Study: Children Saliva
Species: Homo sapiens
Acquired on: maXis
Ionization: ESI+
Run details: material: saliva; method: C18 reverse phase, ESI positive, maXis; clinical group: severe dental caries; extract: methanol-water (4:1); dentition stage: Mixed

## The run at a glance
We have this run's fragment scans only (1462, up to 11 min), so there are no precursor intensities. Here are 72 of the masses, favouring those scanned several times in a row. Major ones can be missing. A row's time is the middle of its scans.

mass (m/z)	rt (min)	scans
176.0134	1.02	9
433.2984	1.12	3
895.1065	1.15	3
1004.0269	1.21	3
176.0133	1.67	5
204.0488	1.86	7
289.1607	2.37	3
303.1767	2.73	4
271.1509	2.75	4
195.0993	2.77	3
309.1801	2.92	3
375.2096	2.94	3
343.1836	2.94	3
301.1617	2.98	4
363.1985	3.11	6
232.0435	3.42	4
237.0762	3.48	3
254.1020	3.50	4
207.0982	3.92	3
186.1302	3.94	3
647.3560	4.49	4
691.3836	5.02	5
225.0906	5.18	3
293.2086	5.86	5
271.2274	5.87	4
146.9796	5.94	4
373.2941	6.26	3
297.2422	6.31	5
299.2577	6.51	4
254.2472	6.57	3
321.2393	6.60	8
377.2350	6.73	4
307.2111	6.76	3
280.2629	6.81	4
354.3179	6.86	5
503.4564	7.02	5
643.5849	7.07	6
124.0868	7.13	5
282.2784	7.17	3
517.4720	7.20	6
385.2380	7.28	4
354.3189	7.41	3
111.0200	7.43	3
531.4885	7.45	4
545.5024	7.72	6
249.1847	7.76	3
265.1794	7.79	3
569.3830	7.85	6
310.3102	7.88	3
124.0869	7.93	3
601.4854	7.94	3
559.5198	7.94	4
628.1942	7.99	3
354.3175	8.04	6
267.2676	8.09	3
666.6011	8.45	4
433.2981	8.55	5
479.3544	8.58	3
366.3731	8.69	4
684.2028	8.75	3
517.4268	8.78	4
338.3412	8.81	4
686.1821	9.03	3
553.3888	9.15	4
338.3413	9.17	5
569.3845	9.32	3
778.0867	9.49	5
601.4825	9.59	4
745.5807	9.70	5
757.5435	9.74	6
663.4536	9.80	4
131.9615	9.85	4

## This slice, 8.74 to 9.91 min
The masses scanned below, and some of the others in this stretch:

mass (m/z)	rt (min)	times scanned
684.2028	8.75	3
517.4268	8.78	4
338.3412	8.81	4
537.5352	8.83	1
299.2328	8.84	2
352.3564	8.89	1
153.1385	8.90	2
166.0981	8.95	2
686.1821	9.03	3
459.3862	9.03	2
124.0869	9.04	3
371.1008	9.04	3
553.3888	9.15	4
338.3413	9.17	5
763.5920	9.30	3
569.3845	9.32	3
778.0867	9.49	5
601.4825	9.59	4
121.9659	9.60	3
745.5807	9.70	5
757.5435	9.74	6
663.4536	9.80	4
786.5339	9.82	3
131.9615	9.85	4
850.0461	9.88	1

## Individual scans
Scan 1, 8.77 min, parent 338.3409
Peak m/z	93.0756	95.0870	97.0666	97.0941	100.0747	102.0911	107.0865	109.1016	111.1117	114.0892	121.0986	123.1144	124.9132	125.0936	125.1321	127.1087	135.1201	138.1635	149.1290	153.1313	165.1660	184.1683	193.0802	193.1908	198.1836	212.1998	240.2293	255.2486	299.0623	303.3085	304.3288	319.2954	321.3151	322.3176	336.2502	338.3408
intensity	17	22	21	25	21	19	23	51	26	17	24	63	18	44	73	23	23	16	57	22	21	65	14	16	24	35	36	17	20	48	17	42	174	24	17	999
Likely the lipid FA 22:1 amide (C22H43NO, [M+H]+).

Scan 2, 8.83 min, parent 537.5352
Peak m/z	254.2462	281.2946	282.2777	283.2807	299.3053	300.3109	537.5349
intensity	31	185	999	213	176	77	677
[M+H]+ of C34H68N2O2; a weak lead is N-[2-(hexadecanoylamino)ethyl]hexadecanamide, CCCCCCCCCCCCCCCC(=O)NCCNC(=O)CCCCCCCCCCCCCCC or something close to it. Confidence 0.68.
Peaks: 281.2946 = C18H37N2+; 282.2777 = C18H36NO+; 299.3053 = C18H39N2O+; 537.5349 = precursor

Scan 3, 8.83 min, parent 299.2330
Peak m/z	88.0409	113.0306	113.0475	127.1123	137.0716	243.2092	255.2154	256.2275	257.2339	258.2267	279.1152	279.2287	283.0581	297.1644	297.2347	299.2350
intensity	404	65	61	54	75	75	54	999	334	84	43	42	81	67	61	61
Mass differences fit HNCO to 256.2275. By mass alone: 127.1123 C8H15O+. No confident formula. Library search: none.

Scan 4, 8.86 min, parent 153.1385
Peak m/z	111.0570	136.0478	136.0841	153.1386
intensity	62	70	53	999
Tentative composition C9H17N2+.

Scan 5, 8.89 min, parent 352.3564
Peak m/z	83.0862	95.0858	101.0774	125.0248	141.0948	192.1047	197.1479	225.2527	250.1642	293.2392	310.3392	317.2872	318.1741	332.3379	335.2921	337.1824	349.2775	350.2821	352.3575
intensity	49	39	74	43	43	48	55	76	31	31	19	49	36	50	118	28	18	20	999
By mass alone: 95.0858 C7H11+, 83.0862 C6H11+. No confident formula. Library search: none.

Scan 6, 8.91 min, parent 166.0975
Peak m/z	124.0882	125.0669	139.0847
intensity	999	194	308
Ion C8H12N3O+, likely [M+H]+ of C8H11N3O; structure open.

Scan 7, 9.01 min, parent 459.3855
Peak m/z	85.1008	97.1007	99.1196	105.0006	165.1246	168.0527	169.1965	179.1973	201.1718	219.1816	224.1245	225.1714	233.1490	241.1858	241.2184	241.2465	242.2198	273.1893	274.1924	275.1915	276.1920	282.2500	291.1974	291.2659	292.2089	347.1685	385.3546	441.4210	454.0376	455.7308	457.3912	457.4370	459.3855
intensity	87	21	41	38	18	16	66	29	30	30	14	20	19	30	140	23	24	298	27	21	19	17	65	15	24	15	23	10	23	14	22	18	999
By mass alone: 97.1007 C7H13+, 85.1008 C6H13+. No confident formula. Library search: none.

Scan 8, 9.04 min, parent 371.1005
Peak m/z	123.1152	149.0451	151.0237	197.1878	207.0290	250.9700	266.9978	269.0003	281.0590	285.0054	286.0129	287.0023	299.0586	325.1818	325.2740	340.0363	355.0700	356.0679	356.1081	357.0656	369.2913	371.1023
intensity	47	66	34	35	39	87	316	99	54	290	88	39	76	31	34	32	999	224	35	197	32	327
Likely siloxane background ion. A better scan would help confirm this. Confidence 0.93.

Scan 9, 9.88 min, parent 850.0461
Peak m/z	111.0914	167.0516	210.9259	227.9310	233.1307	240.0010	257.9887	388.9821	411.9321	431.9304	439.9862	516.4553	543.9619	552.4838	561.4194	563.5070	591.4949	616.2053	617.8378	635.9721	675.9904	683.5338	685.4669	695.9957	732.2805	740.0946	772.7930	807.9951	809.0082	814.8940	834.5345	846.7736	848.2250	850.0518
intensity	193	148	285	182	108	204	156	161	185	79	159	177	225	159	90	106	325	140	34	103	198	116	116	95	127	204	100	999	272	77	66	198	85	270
Mass differences fit C3H6 to 807.9951. By mass alone: 111.0914 C6H11N2+. No confident formula. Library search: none.

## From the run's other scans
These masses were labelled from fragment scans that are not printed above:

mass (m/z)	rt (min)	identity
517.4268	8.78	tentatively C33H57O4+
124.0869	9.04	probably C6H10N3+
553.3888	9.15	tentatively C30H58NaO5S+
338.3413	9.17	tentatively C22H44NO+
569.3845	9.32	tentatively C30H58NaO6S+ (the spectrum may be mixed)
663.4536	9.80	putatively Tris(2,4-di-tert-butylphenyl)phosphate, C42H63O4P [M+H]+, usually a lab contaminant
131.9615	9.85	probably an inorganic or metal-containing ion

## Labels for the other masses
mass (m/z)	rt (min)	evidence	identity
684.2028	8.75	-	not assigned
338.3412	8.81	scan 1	likely FA 22:1 amide, C22H43NO [M+H]+, usually a lab contaminant
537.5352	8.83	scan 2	tentatively N-[2-(hexadecanoylamino)ethyl]hexadecanamide or an isomer, C34H68N2O2 [M+H]+, usually a lab contaminant
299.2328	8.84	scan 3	not assigned
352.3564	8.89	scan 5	not assigned
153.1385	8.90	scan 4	tentatively C9H17N2+
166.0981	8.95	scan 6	probably C8H11N3O [M+H]+
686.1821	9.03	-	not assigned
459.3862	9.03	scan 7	not assigned
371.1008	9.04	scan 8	probably a siloxane background ion
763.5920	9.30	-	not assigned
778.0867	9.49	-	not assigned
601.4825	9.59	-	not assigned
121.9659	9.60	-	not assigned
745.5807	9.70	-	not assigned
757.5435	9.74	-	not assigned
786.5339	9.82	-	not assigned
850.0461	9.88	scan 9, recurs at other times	not assigned (perhaps background, or a peak's tail)